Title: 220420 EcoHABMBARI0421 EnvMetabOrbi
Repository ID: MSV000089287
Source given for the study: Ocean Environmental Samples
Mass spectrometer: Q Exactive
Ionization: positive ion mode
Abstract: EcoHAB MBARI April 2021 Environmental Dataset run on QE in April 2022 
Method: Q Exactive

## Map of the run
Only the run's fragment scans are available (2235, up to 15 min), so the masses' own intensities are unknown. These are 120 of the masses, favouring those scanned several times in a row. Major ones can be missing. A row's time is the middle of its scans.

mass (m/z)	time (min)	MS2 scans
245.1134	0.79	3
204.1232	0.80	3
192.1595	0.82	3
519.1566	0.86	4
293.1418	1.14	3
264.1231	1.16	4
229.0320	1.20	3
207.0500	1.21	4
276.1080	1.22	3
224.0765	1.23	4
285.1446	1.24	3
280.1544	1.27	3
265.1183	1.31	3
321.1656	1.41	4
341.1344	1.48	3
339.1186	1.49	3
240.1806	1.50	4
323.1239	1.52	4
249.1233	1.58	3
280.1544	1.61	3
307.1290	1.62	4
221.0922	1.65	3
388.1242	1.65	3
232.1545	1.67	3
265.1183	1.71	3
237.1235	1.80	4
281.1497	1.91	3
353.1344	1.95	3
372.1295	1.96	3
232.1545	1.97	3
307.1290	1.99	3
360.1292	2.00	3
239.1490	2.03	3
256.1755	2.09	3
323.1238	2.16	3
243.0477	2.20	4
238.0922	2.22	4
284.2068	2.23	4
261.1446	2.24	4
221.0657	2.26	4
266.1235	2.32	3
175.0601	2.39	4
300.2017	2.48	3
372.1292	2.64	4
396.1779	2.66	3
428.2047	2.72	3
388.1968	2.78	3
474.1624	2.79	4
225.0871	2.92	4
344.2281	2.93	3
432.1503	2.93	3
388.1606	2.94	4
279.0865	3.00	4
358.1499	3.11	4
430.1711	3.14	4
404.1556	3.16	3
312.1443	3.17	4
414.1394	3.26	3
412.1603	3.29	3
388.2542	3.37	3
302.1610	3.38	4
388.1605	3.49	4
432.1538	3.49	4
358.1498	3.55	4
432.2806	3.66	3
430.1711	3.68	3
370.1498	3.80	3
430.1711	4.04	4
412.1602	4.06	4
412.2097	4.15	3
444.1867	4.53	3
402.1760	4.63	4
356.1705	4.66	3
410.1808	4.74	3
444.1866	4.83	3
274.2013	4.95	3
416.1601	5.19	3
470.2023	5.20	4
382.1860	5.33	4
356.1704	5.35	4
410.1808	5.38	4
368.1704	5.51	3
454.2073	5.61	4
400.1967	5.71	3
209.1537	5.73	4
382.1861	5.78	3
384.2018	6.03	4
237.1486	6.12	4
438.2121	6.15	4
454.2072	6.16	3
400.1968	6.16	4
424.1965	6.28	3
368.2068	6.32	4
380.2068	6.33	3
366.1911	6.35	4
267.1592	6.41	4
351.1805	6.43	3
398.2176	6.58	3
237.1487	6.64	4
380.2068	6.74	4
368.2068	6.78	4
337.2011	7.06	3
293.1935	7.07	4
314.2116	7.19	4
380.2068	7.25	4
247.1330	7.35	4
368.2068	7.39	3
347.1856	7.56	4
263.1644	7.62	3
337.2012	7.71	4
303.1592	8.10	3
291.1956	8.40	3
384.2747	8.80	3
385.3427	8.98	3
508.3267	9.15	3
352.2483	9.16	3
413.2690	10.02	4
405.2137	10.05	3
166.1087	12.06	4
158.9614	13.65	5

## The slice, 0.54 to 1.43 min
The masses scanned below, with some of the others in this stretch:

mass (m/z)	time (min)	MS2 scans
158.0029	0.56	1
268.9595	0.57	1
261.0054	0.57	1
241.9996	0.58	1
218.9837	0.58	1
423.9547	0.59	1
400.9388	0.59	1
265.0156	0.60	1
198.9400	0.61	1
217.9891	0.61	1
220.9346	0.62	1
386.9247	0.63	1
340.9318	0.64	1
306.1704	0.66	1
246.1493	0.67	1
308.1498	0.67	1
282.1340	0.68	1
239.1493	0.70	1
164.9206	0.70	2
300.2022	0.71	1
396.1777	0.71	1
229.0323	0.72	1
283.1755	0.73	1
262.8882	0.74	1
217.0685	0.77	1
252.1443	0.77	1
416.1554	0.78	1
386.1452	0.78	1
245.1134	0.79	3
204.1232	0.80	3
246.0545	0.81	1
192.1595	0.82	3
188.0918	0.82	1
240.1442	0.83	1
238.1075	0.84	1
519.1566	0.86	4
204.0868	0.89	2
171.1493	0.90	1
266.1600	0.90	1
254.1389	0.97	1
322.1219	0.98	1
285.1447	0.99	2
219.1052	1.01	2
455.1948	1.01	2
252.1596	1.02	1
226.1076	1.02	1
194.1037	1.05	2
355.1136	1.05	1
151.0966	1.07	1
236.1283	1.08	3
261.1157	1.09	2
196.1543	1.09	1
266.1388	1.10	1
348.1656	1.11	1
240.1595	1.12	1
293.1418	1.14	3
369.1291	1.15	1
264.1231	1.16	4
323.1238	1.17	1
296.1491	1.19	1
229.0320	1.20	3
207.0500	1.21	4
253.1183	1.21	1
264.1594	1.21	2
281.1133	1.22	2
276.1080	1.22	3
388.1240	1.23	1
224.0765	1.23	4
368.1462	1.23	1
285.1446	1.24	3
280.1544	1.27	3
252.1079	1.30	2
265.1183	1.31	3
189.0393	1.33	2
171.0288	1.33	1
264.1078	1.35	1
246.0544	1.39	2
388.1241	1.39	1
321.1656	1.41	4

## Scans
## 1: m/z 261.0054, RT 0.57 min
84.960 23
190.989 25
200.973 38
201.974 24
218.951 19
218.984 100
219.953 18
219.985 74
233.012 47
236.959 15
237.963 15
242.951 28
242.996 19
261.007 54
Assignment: Reads as inorganic or metal-containing ion.

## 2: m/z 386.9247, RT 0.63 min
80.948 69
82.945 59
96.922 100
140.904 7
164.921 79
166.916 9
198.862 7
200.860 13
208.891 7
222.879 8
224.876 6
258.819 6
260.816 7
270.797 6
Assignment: Reads as inorganic or metal-containing ion.

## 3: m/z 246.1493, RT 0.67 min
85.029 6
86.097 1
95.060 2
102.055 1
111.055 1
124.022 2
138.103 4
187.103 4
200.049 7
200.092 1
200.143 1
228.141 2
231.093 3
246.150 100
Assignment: Precursor loses CH2O2 to 200.143. Fragments with one fitting formula: 138.103 C7H12N3+, 102.055 C4H8NO2+, 95.060 C5H7N2+, 86.097 C5H12N+, 85.029 C4H5O2+. Commonly read as 86.097 (leucine or isoleucine immonium), though other structures fit. No formula scored well. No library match.

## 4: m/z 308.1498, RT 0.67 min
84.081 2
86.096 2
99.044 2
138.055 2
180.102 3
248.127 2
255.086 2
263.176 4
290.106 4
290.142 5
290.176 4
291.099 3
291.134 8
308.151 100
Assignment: Fragments with one fitting formula: 138.055 C7H8NO2+, 99.044 C5H7O2+, 86.096 C5H12N+, 84.081 C5H10N+. Commonly read as 86.096 (leucine or isoleucine immonium), 84.081 (lysine or pipecolate immonium), though other structures fit. No formula scored well. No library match.

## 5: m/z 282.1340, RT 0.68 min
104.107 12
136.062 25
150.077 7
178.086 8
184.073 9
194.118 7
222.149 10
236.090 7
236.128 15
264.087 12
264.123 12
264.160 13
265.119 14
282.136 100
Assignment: Precursor loses H2O to 264.123, CH2O2 to 236.128. Fragments with one fitting formula: 150.077 C6H8N5+, 136.062 C5H6N5+, 104.107 C5H14NO+. Commonly read as 136.062 (protonated adenine), 104.107 (choline), though other structures fit. No formula scored well. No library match.

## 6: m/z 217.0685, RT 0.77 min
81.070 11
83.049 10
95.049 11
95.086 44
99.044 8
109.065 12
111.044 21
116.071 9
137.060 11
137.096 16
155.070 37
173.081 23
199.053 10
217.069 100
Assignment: Likely formula C7H14O6 ([M+Na]+, ion C7H14NaO6+).
Peak formulas, by exact mass: 217.069 = precursor; 111.044 = C6H7O2+; 109.065 = C7H9O+; 99.044 = C5H7O2+; 95.049 = C6H7O+; 83.049 = C5H7O+; 81.070 = C6H9+

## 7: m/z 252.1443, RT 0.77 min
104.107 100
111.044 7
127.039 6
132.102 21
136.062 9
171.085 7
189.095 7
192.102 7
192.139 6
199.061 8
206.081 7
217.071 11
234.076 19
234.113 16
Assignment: Fragments with one fitting formula: 136.062 C5H6N5+, 132.102 C6H14NO2+, 104.107 C5H14NO+. Commonly read as 104.107 (choline), though other structures fit. Formula candidates: C10H22NO6+, score 0.20. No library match.

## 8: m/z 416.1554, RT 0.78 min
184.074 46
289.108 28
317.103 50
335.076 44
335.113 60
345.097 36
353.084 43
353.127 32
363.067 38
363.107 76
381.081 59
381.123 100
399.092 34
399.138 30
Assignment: No formula scored well. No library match.

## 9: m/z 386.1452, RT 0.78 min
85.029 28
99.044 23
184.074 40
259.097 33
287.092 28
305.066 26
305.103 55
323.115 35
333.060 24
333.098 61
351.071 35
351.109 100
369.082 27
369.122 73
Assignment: Precursor loses H2O + NH3 to 351.109. Fragments with one fitting formula: 99.044 C5H7O2+, 85.029 C4H5O2+. No formula scored well. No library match.

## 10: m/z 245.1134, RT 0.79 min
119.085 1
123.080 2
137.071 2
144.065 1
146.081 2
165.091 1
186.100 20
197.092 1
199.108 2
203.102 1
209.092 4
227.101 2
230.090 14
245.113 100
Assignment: Likely Palythine, COC1=C(NCC(=O)O)CC(O)(CO)CC1=N (C10H16N2O5, [M+H]+). Class: Carboxylic acids and derivatives.
Peak formulas, by exact mass: 245.113 = precursor; 230.090 = C9H14N2O5+•; 209.092 = C10H13N2O3+ (loss of 2 H2O); 203.102 = C8H15N2O4+ (loss of C2H2O); 199.108 = C9H15N2O3+ (loss of CH2O2); 197.092 = C9H13N2O3+ (loss of CH4O2); 146.081 = C6H12NO3+ (loss of C4H5NO2); 144.065 = C6H10NO3+; 137.071 = C7H9N2O+; 123.080 = C8H11O+; 119.085 = C9H11+
Possible structures for C10H16N2O5 [M+H]+ (probability): Palythine, COC1=C(NCC(=O)O)CC(O)(CO)CC1=N (76%); not listed (24%)

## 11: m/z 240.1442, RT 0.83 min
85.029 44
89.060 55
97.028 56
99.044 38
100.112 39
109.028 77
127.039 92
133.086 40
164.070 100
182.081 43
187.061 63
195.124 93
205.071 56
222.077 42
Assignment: Ion formula probably C9H22NO6+. The call may need more than this one scan.

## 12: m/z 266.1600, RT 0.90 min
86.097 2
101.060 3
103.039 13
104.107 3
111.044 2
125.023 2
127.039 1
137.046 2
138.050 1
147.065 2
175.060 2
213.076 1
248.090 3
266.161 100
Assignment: Ion formula probably C11H24NO6+.
Peak formulas, by exact mass: 266.161 = precursor; 147.065 = C6H11O4+; 127.039 = C6H7O3+; 125.023 = C6H5O3+; 111.044 = C6H7O2+; 104.107 = C5H14NO+; 103.039 = C4H7O3+; 101.060 = C5H9O2+; 86.097 = C5H12N+
Possible structures for C11H24NO6 [M]+ (probability): C[N+](C)(C)CCOC1OC(CO)C(O)C(O)C1O (22%); not listed (78%)

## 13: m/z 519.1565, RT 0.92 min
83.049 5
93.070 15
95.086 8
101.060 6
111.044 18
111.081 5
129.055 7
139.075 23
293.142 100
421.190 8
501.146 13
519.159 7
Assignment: Precursor loses H2O to 501.146. Formula candidates: C26H28N2NaO6S+, score 0.68. Top candidate: [M+Na]+ of C26H28N2O6S. If C26H28N2NaO6S+: peaks explained: 501.146 C26H26N2NaO5S+, 421.190 C26H26N2NaO2+, 139.075 C8H11O2+, 129.055 C6H9O3+, 111.081 C7H11O+, 111.044 C6H7O2+, 101.060 C5H9O2+, 95.086 C7H11+, 93.070 C7H9+, 83.049 C5H7O+. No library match.

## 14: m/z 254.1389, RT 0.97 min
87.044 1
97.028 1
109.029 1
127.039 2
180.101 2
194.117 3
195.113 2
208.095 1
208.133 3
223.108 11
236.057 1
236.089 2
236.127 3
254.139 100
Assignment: The ion is C13H20NO4+. Another ion of the same compound would help confirm this.

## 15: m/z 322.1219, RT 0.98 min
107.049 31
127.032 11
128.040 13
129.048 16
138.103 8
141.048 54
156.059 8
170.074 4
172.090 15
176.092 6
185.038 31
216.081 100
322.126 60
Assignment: Formula candidates: C15H20N3O3S+, score 0.76. Top candidate: [M+H]+ of C15H19N3O3S. If C15H20N3O3S+: fragment formulas: 216.081 C8H14N3O2S+, 185.038 C7H9N2O2S+, 172.090 C7H14N3S+, 170.074 C7H12N3S+, 156.059 C6H10N3S+, 141.048 C6H9N2S+, 138.103 C7H12N3+, 129.048 C5H9N2S+, 127.032 C5H7N2S+, 107.049 C7H7O+. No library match.

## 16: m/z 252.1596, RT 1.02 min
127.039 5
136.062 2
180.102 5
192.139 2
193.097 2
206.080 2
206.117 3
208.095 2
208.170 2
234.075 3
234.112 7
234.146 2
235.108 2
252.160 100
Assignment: Ion formula probably C14H22NO3+. A better scan would help confirm this.
Peak formulas, by exact mass: 252.160 = precursor; 208.170 = C13H22NO+ (loss of CO2); 206.117 = C12H16NO2+ (loss of C2H6O); 192.139 = C12H18NO+ (loss of C2H4O2); 180.102 = C10H14NO2+ (loss of C4H8O); 127.039 = C6H7O3+

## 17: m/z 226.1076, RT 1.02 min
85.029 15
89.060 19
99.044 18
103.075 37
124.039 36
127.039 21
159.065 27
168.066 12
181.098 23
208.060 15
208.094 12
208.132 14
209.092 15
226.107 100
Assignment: Formula candidates: C11H16NO4+, score 0.84. Top candidate: [M+H]+ of C11H15NO4. If C11H16NO4+: fragments: 168.066 C8H10NO3+, 159.065 C7H11O4+, 127.039 C6H7O3+, 124.039 C6H6NO2+, 103.075 C5H11O2+, 99.044 C5H7O2+, 89.060 C4H9O2+, 85.029 C4H5O2+. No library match.

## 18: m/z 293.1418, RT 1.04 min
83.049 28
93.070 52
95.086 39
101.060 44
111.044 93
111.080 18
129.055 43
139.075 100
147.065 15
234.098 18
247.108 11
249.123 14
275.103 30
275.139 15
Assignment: Fragments with one fitting formula: 147.065 C6H11O4+, 129.055 C6H9O3+, 111.080 C7H11O+, 101.060 C5H9O2+, 95.086 C7H11+, 93.070 C7H9+, 83.049 C5H7O+. Formula candidates: C13H25O5S+, score 0.30. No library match.

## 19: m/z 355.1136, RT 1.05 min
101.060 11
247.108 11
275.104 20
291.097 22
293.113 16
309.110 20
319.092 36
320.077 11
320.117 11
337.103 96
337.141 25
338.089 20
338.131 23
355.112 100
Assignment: Likely formula C15H18N2O8 ([M+H]+, ion C15H19N2O8+).
Peak formulas, by exact mass: 355.112 = precursor; 337.103 = C15H17N2O7+ (loss of H2O); 320.077 = C15H14NO7+ (loss of H2O + NH3); 319.092 = C15H15N2O6+ (loss of 2 H2O); 293.113 = C14H17N2O5+ (loss of CH2O3); 291.097 = C14H15N2O5+ (loss of CH2O2 + H2O); 247.108 = C13H15N2O3+; 101.060 = C5H9O2+

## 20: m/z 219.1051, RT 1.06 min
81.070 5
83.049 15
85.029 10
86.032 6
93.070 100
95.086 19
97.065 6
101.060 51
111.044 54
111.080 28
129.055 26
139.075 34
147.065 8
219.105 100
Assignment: Ion formula probably C10H19O3S+. The call may need more than this one scan.
Peak formulas, by exact mass: 219.105 = precursor; 139.075 = C8H11O2+; 129.055 = C6H9O3+ (loss of C4H10S); 111.080 = C7H11O+; 111.044 = C6H7O2+; 101.060 = C5H9O2+; 97.065 = C6H9O+; 95.086 = C7H11+; 93.070 = C7H9+; 85.029 = C4H5O2+; 83.049 = C5H7O+; 81.070 = C6H9+

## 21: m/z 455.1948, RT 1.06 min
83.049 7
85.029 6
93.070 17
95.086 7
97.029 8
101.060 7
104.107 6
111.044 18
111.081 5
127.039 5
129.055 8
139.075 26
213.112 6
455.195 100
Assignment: Fragments with one fitting formula: 139.075 C8H11O2+, 129.055 C6H9O3+, 127.039 C6H7O3+, 111.081 C7H11O+, 111.044 C6H7O2+, 104.107 C5H14NO+, 101.060 C5H9O2+, 97.029 C5H5O2+, 95.086 C7H11+, 93.070 C7H9+, 85.029 C4H5O2+, 83.049 C5H7O+. Commonly read as 104.107 (choline), though other structures fit. No formula scored well. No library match.

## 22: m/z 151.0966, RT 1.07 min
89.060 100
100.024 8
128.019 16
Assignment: Likely Triethylene glycol, OCCOCCOCCO (C6H14O4, [M+H]+). Class: Organooxygen compounds.
Peak formulas, by exact mass: 89.060 = C4H9O2+ (*CCOCCO)
Possible structures for C6H14O4 [M+H]+ (probability): Triethylene glycol, OCCOCCOCCO (80%); not listed (20%)

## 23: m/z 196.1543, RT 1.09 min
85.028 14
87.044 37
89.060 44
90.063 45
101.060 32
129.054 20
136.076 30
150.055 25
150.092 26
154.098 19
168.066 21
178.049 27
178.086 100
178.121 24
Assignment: Ion formula probably C8H22NO4+.

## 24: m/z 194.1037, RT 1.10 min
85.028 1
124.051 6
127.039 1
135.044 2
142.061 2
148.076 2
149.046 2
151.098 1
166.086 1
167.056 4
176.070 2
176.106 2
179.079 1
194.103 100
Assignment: Likely formula C8H11N5O ([M+H]+, ion C8H12N5O+).

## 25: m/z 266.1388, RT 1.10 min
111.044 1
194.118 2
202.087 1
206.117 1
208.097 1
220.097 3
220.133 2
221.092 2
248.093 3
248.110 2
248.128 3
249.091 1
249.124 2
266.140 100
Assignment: The ion is C14H20NO4+.
Peak formulas, by exact mass: 266.140 = precursor; 248.128 = C14H18NO3+ (loss of H2O); 220.133 = C13H18NO2+ (loss of CH2O2); 220.097 = C12H14NO3+ (loss of C2H6O); 208.097 = C11H14NO3+ (loss of C3H6O); 206.117 = C12H16NO2+ (loss of C2H4O2); 202.087 = C12H12NO2+; 194.118 = C11H16NO2+ (loss of C3H4O2); 111.044 = C6H7O2+

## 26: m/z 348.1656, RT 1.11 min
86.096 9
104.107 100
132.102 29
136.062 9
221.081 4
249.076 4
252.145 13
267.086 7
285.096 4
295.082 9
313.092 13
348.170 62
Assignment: Formula candidates: C15H26NO8+, score 0.59. If C15H26NO8+: assigned ions: 267.086 C13H15O6+, 252.145 C10H22NO6+, 249.076 C13H13O5+, 221.081 C12H13O4+. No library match.

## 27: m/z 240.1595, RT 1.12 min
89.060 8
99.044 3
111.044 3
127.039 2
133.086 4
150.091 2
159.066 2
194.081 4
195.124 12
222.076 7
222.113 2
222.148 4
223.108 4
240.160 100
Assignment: Ion formula probably C13H22NO3+. The call may need more than this one scan.

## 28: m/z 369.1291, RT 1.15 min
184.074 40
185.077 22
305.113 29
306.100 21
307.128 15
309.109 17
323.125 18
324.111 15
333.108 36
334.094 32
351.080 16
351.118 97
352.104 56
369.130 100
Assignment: Precursor loses H2O to 351.118, 2 H2O to 333.108, CH2O2 to 323.125, CH2O2 + H2O to 305.113. No formula scored well. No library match.

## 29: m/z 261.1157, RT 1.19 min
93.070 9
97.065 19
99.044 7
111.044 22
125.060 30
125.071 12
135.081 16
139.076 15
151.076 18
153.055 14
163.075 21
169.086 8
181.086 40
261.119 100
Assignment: Formula candidates: C12H21O4S+, score 0.78. If C12H21O4S+: peaks explained: 181.086 C10H13O3+, 169.086 C9H13O3+, 163.075 C10H11O2+, 153.055 C8H9O3+, 151.076 C9H11O2+, 139.076 C8H11O2+, 135.081 C9H11O+, 125.060 C7H9O2+, 111.044 C6H7O2+, 99.044 C5H7O2+, 97.065 C6H9O+, 93.070 C7H9+. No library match.

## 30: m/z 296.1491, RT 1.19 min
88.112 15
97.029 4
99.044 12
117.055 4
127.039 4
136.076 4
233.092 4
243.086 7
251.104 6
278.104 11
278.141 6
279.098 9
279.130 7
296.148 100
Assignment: Fragments with one fitting formula: 136.076 C8H10NO+, 127.039 C6H7O3+, 117.055 C5H9O3+, 99.044 C5H7O2+, 97.029 C5H5O2+, 88.112 C5H14N+. Commonly read as 136.076 (tyrosine immonium), though other structures fit. No formula scored well. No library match.

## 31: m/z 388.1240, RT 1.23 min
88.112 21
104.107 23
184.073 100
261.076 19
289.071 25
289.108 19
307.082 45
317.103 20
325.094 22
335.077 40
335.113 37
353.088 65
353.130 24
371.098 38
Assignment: Precursor loses NH3 to 371.098, H2O + NH3 to 353.088. Fragments with one fitting formula: 104.107 C5H14NO+, 88.112 C5H14N+. Commonly read as 104.107 (choline), though other structures fit. No formula scored well. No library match.

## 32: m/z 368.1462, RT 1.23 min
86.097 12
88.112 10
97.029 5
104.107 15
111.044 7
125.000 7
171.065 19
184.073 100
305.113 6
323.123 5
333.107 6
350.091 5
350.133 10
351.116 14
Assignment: Fragments with one fitting formula: 171.065 C8H11O4+, 111.044 C6H7O2+, 104.107 C5H14NO+, 97.029 C5H5O2+, 88.112 C5H14N+, 86.097 C5H12N+. Formula candidates: C16H22N3O7+, score 0.37. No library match.

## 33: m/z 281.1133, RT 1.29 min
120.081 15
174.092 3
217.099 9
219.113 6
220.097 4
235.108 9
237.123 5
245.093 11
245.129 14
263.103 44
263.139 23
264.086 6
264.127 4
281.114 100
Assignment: The ion is C13H17N2O5+. A better scan would help confirm this.
Peak formulas, by exact mass: 281.114 = precursor; 263.103 = C13H15N2O4+ (loss of H2O); 237.123 = C12H17N2O3+ (loss of CO2); 235.108 = C12H15N2O3+ (loss of CH2O2); 220.097 = C12H14NO3+ (loss of CH3NO2); 219.113 = C12H15N2O2+ (loss of CH2O3); 174.092 = C11H12NO+; 120.081 = C8H10N+

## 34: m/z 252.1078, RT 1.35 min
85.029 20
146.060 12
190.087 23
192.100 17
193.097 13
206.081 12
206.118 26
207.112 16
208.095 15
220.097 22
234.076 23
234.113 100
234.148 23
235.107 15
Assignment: Ion formula probably C9H18NO7+. The call may need more than this one scan.

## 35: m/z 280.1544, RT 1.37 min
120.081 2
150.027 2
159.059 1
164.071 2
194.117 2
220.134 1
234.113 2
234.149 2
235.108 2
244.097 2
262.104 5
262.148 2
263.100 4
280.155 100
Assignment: Ion formula probably C15H22NO4+.
Peak formulas, by exact mass: 280.155 = precursor; 234.149 = C14H20NO2+ (loss of CH2O2); 234.113 = C13H16NO3+ (loss of C2H6O); 220.134 = C13H18NO2+ (loss of C2H4O2); 194.117 = C11H16NO2+ (loss of C4H6O2); 164.071 = C9H10NO2+; 120.081 = C8H10N+

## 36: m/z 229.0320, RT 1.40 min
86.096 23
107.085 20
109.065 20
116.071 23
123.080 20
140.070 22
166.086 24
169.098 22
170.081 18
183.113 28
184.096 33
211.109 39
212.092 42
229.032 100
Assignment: No formula scored well. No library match.

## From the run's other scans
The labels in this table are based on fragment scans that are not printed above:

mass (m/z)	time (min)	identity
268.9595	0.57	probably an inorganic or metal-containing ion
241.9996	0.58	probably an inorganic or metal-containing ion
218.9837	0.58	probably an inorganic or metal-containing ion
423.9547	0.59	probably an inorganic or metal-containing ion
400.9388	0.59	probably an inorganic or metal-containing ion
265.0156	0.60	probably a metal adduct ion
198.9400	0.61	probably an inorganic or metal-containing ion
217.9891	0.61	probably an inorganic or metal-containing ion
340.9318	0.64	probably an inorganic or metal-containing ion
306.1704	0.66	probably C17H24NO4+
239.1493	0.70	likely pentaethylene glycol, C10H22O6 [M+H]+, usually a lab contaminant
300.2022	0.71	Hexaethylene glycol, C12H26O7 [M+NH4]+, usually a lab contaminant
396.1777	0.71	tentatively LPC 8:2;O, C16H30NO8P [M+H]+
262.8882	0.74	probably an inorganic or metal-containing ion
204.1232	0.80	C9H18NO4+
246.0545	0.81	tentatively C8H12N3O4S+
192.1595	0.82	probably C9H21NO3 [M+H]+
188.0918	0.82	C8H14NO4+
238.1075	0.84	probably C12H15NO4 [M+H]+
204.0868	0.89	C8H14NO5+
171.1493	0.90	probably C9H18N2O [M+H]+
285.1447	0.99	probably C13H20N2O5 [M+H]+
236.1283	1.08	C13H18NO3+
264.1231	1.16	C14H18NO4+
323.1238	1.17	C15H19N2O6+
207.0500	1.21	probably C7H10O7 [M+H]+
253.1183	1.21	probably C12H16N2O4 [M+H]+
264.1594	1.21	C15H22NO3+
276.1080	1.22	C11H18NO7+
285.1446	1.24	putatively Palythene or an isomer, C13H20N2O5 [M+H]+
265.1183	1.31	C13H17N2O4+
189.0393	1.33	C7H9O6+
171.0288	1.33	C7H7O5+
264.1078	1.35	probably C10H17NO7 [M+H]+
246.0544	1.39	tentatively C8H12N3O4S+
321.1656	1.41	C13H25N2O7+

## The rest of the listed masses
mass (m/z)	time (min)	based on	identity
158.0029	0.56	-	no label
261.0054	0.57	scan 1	probably an inorganic or metal-containing ion
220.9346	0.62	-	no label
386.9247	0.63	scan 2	probably an inorganic or metal-containing ion
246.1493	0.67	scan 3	no label
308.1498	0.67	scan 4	no label
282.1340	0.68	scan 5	no label
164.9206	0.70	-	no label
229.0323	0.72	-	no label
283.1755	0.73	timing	probably [M+H]+ of the molecule that gives 300.2022 (Hexaethylene glycol), usually a lab contaminant
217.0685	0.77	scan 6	probably C7H14O6 [M+Na]+
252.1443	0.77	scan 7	no label
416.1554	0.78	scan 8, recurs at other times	no label (perhaps background, or a peak's tail)
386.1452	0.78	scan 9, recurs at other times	no label (perhaps background, or a peak's tail)
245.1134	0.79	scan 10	likely Palythine, C10H16N2O5 [M+H]+
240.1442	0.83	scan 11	tentatively C9H22NO6+
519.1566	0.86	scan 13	no label
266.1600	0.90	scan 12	tentatively C11H24NO6+
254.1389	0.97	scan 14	probably C13H20NO4+
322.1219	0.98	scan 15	no label
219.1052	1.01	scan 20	tentatively C10H19O3S+
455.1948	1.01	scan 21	no label
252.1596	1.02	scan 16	tentatively C14H22NO3+
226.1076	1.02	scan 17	no label
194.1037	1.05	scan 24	probably C8H11N5O [M+H]+
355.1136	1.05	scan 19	probably C15H18N2O8 [M+H]+
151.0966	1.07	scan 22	likely Triethylene glycol, C6H14O4 [M+H]+, usually a lab contaminant
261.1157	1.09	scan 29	no label
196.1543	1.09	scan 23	tentatively C8H22NO4+
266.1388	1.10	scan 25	C14H20NO4+
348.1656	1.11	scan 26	no label
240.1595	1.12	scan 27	tentatively C13H22NO3+
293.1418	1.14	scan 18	no label
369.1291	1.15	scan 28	no label
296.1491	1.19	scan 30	no label
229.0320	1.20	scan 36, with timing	probably [M+Na]+ of the molecule that gives 207.0500 (C7H10O7)
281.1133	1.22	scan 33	probably C13H17N2O5+
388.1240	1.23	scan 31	no label
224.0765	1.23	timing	probably [M+NH4]+ of the molecule that gives 207.0500 (C7H10O7)
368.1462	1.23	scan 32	no label
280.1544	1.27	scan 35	tentatively C15H22NO4+
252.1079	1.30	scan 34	tentatively C9H18NO7+
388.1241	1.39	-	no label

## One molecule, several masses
- At 0.71 min, 2 masses probably come from one molecule, Hexaethylene glycol (C12H26O7), usually a lab contaminant: 300.2022 [M+NH4]+ and 283.1755 [M+H]+.
- At 1.21 min, 3 masses probably come from one molecule, C7H10O7: 207.0500 [M+H]+, 229.0320 [M+Na]+ and 224.0765 [M+NH4]+.